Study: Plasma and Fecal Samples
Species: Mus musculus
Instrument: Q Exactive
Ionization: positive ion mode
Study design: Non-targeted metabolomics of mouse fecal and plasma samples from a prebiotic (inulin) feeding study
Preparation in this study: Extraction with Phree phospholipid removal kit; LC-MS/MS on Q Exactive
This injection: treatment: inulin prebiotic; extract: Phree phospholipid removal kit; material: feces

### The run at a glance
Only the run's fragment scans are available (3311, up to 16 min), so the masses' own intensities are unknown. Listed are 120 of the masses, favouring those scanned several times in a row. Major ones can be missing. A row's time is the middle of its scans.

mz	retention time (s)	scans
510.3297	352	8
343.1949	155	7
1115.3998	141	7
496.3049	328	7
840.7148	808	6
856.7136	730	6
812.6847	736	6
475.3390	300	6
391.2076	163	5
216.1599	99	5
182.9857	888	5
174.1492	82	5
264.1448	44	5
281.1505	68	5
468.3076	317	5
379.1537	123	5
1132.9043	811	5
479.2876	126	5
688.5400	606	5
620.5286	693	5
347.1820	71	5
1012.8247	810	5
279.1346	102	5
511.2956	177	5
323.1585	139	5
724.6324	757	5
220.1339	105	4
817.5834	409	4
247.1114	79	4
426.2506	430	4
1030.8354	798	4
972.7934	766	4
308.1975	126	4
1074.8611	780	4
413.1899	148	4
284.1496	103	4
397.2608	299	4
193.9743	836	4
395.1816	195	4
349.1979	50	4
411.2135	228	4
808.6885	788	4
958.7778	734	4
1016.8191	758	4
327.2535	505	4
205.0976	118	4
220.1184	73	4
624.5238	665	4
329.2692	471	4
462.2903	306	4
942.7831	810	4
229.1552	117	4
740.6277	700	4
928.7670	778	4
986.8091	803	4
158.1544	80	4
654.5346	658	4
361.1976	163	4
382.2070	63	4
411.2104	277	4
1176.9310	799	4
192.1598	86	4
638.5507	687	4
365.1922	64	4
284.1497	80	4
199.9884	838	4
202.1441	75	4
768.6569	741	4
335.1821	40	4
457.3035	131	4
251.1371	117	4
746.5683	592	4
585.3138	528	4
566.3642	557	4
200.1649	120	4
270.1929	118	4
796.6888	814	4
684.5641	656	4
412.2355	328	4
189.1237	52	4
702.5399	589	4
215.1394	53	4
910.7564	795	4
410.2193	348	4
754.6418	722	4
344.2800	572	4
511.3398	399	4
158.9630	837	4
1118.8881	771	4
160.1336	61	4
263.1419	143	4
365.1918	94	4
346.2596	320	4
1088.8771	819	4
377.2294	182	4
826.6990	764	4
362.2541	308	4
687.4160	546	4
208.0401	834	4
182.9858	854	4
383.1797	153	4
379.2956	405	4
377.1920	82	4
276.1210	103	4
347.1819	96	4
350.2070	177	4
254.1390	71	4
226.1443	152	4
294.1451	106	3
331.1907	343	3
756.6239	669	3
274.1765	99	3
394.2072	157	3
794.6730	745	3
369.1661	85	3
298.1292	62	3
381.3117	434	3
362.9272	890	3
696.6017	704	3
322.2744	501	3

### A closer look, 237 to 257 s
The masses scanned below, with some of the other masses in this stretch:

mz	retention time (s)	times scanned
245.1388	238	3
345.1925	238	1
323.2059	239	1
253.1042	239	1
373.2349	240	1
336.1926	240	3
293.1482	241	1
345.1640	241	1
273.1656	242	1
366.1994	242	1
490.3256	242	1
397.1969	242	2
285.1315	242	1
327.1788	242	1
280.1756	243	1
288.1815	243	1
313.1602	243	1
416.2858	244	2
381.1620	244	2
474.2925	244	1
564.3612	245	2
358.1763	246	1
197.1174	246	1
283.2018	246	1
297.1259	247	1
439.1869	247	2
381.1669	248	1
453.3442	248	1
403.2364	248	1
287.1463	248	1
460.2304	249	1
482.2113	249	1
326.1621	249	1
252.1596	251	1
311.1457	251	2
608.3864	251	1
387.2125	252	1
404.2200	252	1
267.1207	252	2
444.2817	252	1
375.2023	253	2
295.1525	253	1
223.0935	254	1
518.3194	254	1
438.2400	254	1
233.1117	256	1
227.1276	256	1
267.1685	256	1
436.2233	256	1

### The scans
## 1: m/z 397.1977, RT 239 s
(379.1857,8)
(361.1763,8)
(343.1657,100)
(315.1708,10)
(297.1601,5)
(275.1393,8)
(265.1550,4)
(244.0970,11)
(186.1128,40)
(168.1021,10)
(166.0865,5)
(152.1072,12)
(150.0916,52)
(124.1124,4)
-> Likely formula C19H28N2O7 ([M+H]+, ion C19H29N2O7+). Class: Carboxylic acids and derivatives.
Peaks: 124.1124 C8H14N+ | 150.0916 C9H12NO+ | 152.1072 C9H14NO+ | 166.0865 C9H12NO2+ | 168.1021 C9H14NO2+ | 186.1128 C9H16NO3+ | 265.1550 C14H21N2O3+ | 275.1393 C15H19N2O3+ | 297.1601 C18H21N2O2+ | 315.1708 C18H23N2O3+ | 343.1657 C19H23N2O4+ (3 H2O lost) | 361.1763 C19H25N2O5+ (2 H2O lost) | 379.1857 C19H27N2O6+ (H2O lost)

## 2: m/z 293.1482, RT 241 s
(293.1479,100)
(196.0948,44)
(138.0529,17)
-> Likely formula C13H22N2O4 ([M+Na]+, ion C13H22N2NaO4+). Class: Carboxylic acids and derivatives.
Possible structures for C13H22N2O4 [M+Na]+ (probability): CCC(C)C(NC(C)=O)C(=O)N1CCCC1C(=O)O (in silico) 0.06 | CC(=O)NC(CC(C)C)C(=O)N1CCCC1C(=O)O 0.04 | none of these 0.90
Peaks: 138.0529 C5H9NNaO2+ | 196.0948 C8H15NNaO3+ (C5H7NO lost) | 293.1479 precursor

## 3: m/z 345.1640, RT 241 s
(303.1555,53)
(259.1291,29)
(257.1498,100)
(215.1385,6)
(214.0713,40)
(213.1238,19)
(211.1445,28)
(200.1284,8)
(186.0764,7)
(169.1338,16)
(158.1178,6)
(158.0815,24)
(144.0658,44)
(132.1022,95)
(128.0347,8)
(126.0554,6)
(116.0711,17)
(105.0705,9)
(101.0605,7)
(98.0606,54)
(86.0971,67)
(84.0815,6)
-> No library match. No confident formula. Fragments with one fitting formula: 144.0658 C6H10NO3+, 132.1022 C6H14NO2+, 128.0347 C5H6NO3+, 126.0554 C6H8NO2+, 116.0711 C5H10NO2+, 105.0705 C8H9+, 101.0605 C5H9O2+, 98.0606 C5H8NO+, 86.0971 C5H12N+, 84.0815 C5H10N+. Often a marker: 86.0971 (leucine or isoleucine immonium); isomers are possible.

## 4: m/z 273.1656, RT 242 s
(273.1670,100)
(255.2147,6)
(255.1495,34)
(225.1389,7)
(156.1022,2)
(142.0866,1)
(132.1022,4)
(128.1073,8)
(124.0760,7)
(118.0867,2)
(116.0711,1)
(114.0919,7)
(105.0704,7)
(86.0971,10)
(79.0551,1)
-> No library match. No confident formula. Fragments with one fitting formula: 114.0919 C6H12NO+, 86.0971 C5H12N+. Often a marker: 86.0971 (leucine or isoleucine immonium); isomers are possible.

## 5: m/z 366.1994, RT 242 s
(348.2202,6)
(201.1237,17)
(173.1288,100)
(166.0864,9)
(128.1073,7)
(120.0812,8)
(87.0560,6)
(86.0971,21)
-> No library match. No confident formula. Fragments with one fitting formula: 128.1073 C7H14NO+, 120.0812 C8H10N+, 87.0560 C3H7N2O+, 86.0971 C5H12N+. Often a marker: 86.0971 (leucine or isoleucine immonium); isomers are possible.

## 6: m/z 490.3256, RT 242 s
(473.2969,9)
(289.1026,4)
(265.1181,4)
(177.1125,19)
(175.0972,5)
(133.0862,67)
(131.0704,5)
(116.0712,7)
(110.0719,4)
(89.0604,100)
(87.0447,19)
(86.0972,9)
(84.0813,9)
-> Best ion formula, uncertain: C21H48NO11+. This scan alone may not settle the call.
Peaks: 87.0447 C4H7O2+ | 89.0604 C4H9O2+ | 131.0704 C6H11O3+ | 133.0862 C6H13O3+ | 175.0972 C8H15O4+ | 177.1125 C8H17O4+ | 473.2969 C21H45O11+ (NH3 lost)

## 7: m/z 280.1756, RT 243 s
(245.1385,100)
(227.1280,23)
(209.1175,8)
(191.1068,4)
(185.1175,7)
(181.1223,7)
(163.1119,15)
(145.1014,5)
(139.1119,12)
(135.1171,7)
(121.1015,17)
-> Likely formula C12H22O6 ([M+NH4]+, ion C12H26NO6+).
Peaks: 121.1015 C9H13+ | 135.1171 C10H15+ | 139.1119 C9H15O+ | 145.1014 C11H13+ | 163.1119 C11H15O+ | 181.1223 C11H17O2+ | 185.1175 C10H17O3+ | 191.1068 C12H15O2+ | 209.1175 C12H17O3+ | 227.1280 C12H19O4+ (2 H2O + NH3 lost) | 245.1385 C12H21O5+ (H2O + NH3 lost)

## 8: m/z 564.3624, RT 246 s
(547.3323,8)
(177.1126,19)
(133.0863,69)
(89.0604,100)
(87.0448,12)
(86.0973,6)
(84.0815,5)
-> Ion formula C24H54NO13+; adduct and structure open. Class: Organooxygen compounds.
Peaks: 87.0448 C4H7O2+ | 89.0604 C4H9O2+ | 133.0863 C6H13O3+ | 177.1126 C8H17O4+ | 547.3323 C24H51O13+ (NH3 lost)

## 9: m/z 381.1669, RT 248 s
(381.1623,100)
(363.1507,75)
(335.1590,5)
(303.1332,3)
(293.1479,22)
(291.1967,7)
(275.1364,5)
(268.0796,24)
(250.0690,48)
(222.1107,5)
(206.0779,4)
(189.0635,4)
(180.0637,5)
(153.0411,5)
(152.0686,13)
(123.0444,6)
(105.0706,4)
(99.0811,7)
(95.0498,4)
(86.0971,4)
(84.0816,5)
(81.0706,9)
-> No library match. No confident formula. Fragments with one fitting formula: 123.0444 C7H7O2+, 105.0706 C8H9+, 99.0811 C6H11O+, 95.0498 C6H7O+, 86.0971 C5H12N+, 84.0816 C5H10N+, 81.0706 C6H9+.

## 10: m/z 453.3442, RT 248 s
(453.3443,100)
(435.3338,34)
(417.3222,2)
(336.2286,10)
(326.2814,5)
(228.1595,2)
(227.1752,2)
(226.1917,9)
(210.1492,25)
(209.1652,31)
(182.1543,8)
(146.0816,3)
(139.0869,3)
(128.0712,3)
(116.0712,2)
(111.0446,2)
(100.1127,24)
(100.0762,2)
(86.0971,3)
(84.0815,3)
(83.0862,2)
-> Ion formula C24H45N4O4+; adduct and structure open. Class: Lactams.
Peaks: 83.0862 C6H11+ | 84.0815 C5H10N+ | 86.0971 C5H12N+ | 100.0762 C5H10NO+ | 100.1127 C6H14N+ | 111.0446 C6H7O2+ | 116.0712 C5H10NO2+ | 128.0712 C6H10NO2+ | 139.0869 C7H11N2O+ | 146.0816 C6H12NO3+ | 182.1543 C11H20NO+ | 209.1652 C12H21N2O+ | 210.1492 C12H20NO2+ | 226.1917 C12H24N3O+ | 227.1752 C12H23N2O2+ | 228.1595 C12H22NO3+ | 326.2814 C18H36N3O2+ | 336.2286 C18H30N3O3+ | 417.3222 C24H41N4O2+ (2 H2O lost) | 435.3338 C24H43N4O3+ (H2O lost) | 453.3443 precursor

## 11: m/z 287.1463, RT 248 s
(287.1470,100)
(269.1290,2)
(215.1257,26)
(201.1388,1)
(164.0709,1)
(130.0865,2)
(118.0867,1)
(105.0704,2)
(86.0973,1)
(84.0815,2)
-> Best ion formula, uncertain: C12H24NaO6+. This scan alone may not settle the call.
Peaks: 105.0704 C8H9+ | 215.1257 C9H20NaO4+ (C3H4O2 lost) | 287.1470 precursor

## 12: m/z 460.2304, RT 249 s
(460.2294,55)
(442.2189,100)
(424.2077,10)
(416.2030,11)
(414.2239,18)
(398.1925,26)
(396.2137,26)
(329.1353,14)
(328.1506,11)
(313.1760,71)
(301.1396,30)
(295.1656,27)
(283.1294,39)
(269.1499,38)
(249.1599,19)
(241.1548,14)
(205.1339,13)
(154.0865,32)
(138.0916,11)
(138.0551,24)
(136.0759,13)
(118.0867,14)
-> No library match. Candidate ion formulas, none certain: C20H34N3O9+, score 0.79. The first would be C20H33N3O9 as [M+H]+. Under C20H34N3O9+: peaks explained: 442.2189 C20H32N3O8+, 424.2077 C20H30N3O7+, 416.2030 C18H30N3O8+, 414.2239 C19H32N3O7+, 398.1925 C18H28N3O7+, 396.2137 C19H30N3O6+, 329.1353 C14H21N2O7+, 328.1506 C14H22N3O6+, 313.1760 C15H25N2O5+, 301.1396 C13H21N2O6+, 295.1656 C15H23N2O4+, 283.1294 C13H19N2O5+, 269.1499 C13H21N2O4+, 249.1599 C14H21N2O2+, 241.1548 C12H21N2O3+, 205.1339 C12H17N2O+, 154.0865 C8H12NO2+, 138.0916 C8H12NO+, 138.0551 C7H8NO2+, 136.0759 C8H10NO+, 118.0867 C5H12NO2+. Mass differences fit CH2O2 + H2O to 396.2137.

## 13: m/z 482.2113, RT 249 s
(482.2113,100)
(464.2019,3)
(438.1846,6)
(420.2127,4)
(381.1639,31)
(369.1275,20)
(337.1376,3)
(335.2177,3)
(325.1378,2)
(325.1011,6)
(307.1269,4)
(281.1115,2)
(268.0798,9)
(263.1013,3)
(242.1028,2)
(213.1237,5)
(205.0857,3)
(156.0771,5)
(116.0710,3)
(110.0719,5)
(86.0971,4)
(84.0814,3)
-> Best ion formula, uncertain: C20H33N3NaO9+.
Peaks: 84.0814 C5H10N+ | 86.0971 C5H12N+ | 110.0719 C5H8N3+ | 116.0710 C5H10NO2+ | 156.0771 C6H10N3O2+ | 205.0857 C12H13O3+ | 213.1237 C10H17N2O3+ | 242.1028 C11H16NO5+ | 263.1013 C11H16N2NaO4+ | 268.0798 C10H15NNaO6+ | 281.1115 C11H18N2NaO5+ | 307.1269 C13H20N2NaO5+ | 325.1011 C12H18N2NaO7+ | 325.1378 C13H22N2NaO6+ | 335.2177 C15H31N2O6+ | 337.1376 C14H22N2NaO6+ | 369.1275 C14H22N2NaO8+ | 381.1639 C16H26N2NaO7+ | 420.2127 C19H31N3NaO6+ (CH2O3 lost) | 438.1846 C18H29N3NaO8+ (C2H4O lost) | 464.2019 C20H31N3NaO8+ (H2O lost) | 482.2113 precursor

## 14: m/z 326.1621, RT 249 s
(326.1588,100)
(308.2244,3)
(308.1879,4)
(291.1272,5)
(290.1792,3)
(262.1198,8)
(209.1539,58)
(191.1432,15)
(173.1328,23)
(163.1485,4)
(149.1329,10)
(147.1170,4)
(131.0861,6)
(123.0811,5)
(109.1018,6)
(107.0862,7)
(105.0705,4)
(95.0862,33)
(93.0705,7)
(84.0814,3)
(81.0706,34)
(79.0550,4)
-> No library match. No confident formula. Fragments with one fitting formula: 173.1328 C13H17+, 163.1485 C12H19+, 149.1329 C11H17+, 147.1170 C11H15+, 131.0861 C10H11+, 123.0811 C8H11O+, 109.1018 C8H13+, 107.0862 C8H11+, 105.0705 C8H9+, 95.0862 C7H11+, 93.0705 C7H9+, 81.0706 C6H9+, 79.0550 C6H7+.

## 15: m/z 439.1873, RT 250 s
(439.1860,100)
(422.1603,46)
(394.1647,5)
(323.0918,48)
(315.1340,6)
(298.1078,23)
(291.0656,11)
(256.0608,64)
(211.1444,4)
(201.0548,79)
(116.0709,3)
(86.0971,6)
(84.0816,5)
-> Best ion formula, uncertain: C24H27N2O6+.
Peaks: 84.0816 C5H10N+ | 86.0971 C5H12N+ | 116.0709 C5H10NO2+ | 201.0548 C12H9O3+ | 211.1444 C11H19N2O2+ | 256.0608 C14H10NO4+ | 291.0656 C18H11O4+ | 298.1078 C17H16NO4+ | 315.1340 C17H19N2O4+ | 323.0918 C19H15O5+ | 394.1647 C23H24NO5+ (CH3NO lost) | 422.1603 C24H24NO6+ (NH3 lost) | 439.1860 precursor

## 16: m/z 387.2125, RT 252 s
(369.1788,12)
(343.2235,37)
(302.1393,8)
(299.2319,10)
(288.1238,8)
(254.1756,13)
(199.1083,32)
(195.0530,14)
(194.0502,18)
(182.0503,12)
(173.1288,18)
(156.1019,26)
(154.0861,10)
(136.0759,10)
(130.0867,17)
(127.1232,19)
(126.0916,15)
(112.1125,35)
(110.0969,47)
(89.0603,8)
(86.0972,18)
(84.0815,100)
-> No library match. Candidate ion formulas, none certain: C18H31N2O7+, score 0.31. Mass differences fit CO2 to 343.2235. Fragments with one fitting formula: 130.0867 C6H12NO2+, 127.1232 C7H15N2+, 126.0916 C7H12NO+, 112.1125 C7H14N+, 110.0969 C7H12N+, 89.0603 C4H9O2+, 86.0972 C5H12N+, 84.0815 C5H10N+. Often a marker: 86.0972 (leucine or isoleucine immonium), 84.0815 (lysine or pipecolate immonium); isomers are possible.

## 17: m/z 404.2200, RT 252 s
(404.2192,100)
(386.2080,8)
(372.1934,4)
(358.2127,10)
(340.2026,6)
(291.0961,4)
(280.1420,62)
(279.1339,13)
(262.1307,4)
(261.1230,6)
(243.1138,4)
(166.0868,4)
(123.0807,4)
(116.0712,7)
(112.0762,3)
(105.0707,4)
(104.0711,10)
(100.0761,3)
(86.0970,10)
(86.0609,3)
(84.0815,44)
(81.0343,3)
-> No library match. Candidate ion formulas, none certain: C21H30N3O5+, score 0.22. Fragments with one fitting formula: 123.0807 C8H11O+, 116.0712 C5H10NO2+, 105.0707 C8H9+, 104.0711 C4H10NO2+, 100.0761 C5H10NO+, 86.0970 C5H12N+, 86.0609 C4H8NO+, 84.0815 C5H10N+, 81.0343 C5H5O+. Often a marker: 86.0970 (leucine or isoleucine immonium), 84.0815 (lysine or pipecolate immonium); isomers are possible.

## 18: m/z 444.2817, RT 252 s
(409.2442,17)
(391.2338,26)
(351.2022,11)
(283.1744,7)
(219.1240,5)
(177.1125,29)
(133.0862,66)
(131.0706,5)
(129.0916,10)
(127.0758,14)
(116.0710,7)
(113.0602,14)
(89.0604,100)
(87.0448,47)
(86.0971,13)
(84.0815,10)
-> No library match. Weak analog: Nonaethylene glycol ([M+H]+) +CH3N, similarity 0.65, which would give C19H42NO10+. Candidate ion formulas, none certain: C19H42NO10+, score 0.66. Under C19H42NO10+: fragment formulas: 409.2442 C19H37O9+, 391.2338 C19H35O8+, 351.2022 C16H31O8+, 219.1240 C10H19O5+, 177.1125 C8H17O4+, 133.0862 C6H13O3+, 131.0706 C6H11O3+, 129.0916 C7H13O2+, 127.0758 C7H11O2+, 113.0602 C6H9O2+, 89.0604 C4H9O2+, 87.0448 C4H7O2+. Mass differences fit H2O + NH3 to 409.2442.

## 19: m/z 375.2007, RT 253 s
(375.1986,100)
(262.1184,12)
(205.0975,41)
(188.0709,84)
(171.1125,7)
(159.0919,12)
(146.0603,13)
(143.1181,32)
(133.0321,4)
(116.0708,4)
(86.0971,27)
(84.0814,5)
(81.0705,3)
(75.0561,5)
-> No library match. No confident formula. Fragments with one fitting formula: 159.0919 C10H11N2+, 86.0971 C5H12N+, 84.0814 C5H10N+, 75.0561 C2H7N2O+. Often a marker: 86.0971 (leucine or isoleucine immonium); isomers are possible.

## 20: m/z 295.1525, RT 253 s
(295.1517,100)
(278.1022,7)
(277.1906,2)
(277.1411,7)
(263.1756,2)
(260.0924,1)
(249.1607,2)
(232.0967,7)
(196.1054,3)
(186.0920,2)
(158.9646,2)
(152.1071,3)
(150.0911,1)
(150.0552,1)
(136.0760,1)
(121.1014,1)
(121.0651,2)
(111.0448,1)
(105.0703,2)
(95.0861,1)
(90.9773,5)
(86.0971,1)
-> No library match. No confident formula. Fragments with one fitting formula: 136.0760 C8H10NO+, 121.1014 C9H13+, 121.0651 C8H9O+, 111.0448 C6H7O2+, 105.0703 C8H9+, 95.0861 C7H11+, 86.0971 C5H12N+. Often a marker: 136.0760 (tyrosine immonium), 86.0971 (leucine or isoleucine immonium); isomers are possible.

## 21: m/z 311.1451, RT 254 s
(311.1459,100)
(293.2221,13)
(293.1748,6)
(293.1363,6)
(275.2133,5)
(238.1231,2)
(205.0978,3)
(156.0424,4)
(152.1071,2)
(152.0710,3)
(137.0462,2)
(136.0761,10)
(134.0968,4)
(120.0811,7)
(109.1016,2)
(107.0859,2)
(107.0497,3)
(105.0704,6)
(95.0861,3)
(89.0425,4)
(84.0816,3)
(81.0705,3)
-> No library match. No confident formula. Fragments with one fitting formula: 137.0462 C5H5N4O+, 109.1016 C8H13+, 107.0859 C8H11+, 107.0497 C7H7O+, 105.0704 C8H9+, 95.0861 C7H11+, 84.0816 C5H10N+, 81.0705 C6H9+. Often a marker: 84.0816 (lysine or pipecolate immonium); isomers are possible.

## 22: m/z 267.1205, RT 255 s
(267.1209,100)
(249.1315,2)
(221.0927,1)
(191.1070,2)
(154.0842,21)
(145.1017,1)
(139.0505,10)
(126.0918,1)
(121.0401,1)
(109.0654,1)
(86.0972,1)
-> Best ion formula, uncertain: C12H20NaO5+. Another ion of the same compound would help confirm this.

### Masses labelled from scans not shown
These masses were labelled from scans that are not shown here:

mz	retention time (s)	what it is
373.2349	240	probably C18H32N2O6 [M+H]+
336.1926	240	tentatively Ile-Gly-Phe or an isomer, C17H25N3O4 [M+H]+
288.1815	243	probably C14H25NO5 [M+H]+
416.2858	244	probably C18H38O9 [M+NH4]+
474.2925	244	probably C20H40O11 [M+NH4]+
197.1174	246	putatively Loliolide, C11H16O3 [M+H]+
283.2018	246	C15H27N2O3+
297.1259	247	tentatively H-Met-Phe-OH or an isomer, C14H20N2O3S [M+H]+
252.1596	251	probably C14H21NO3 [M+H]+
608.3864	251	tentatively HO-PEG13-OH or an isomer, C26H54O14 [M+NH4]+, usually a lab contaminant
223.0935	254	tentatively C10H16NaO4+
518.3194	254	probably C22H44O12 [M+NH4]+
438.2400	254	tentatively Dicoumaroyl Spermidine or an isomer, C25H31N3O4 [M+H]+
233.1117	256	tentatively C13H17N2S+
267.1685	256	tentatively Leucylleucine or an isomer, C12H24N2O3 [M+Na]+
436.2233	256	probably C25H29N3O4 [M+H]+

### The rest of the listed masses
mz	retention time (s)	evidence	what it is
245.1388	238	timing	probably [M+H-H2O]+ of the molecule that gives 280.1756 (C12H22O6)
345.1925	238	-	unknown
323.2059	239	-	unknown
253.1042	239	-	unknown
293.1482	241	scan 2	probably C13H22N2O4 [M+Na]+
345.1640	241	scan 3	unknown
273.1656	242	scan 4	unknown
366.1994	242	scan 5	unknown
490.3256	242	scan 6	tentatively C21H48NO11+
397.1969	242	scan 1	probably C19H28N2O7 [M+H]+
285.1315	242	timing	probably [M+Na]+ of the molecule that gives 280.1756 (C12H22O6)
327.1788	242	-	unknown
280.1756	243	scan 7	probably C12H22O6 [M+NH4]+
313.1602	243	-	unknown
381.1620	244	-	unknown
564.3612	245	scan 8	C24H54NO13+, in a PEG-type series, so probably a contaminant
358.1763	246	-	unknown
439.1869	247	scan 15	tentatively C24H27N2O6+
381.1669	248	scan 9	unknown
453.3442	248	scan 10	C24H45N4O4+
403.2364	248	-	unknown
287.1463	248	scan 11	tentatively C12H24NaO6+
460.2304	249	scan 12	unknown
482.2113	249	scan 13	tentatively C20H33N3NaO9+
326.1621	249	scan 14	unknown
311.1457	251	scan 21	unknown
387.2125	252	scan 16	unknown
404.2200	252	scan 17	unknown
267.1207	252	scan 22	tentatively C12H20NaO5+
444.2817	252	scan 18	unknown
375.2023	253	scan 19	unknown
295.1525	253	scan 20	unknown
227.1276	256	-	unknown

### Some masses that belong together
- At 243 s, 3 masses probably come from one molecule, C12H22O6: 280.1756 [M+NH4]+, 285.1315 [M+Na]+ and 245.1388 [M+H-H2O]+.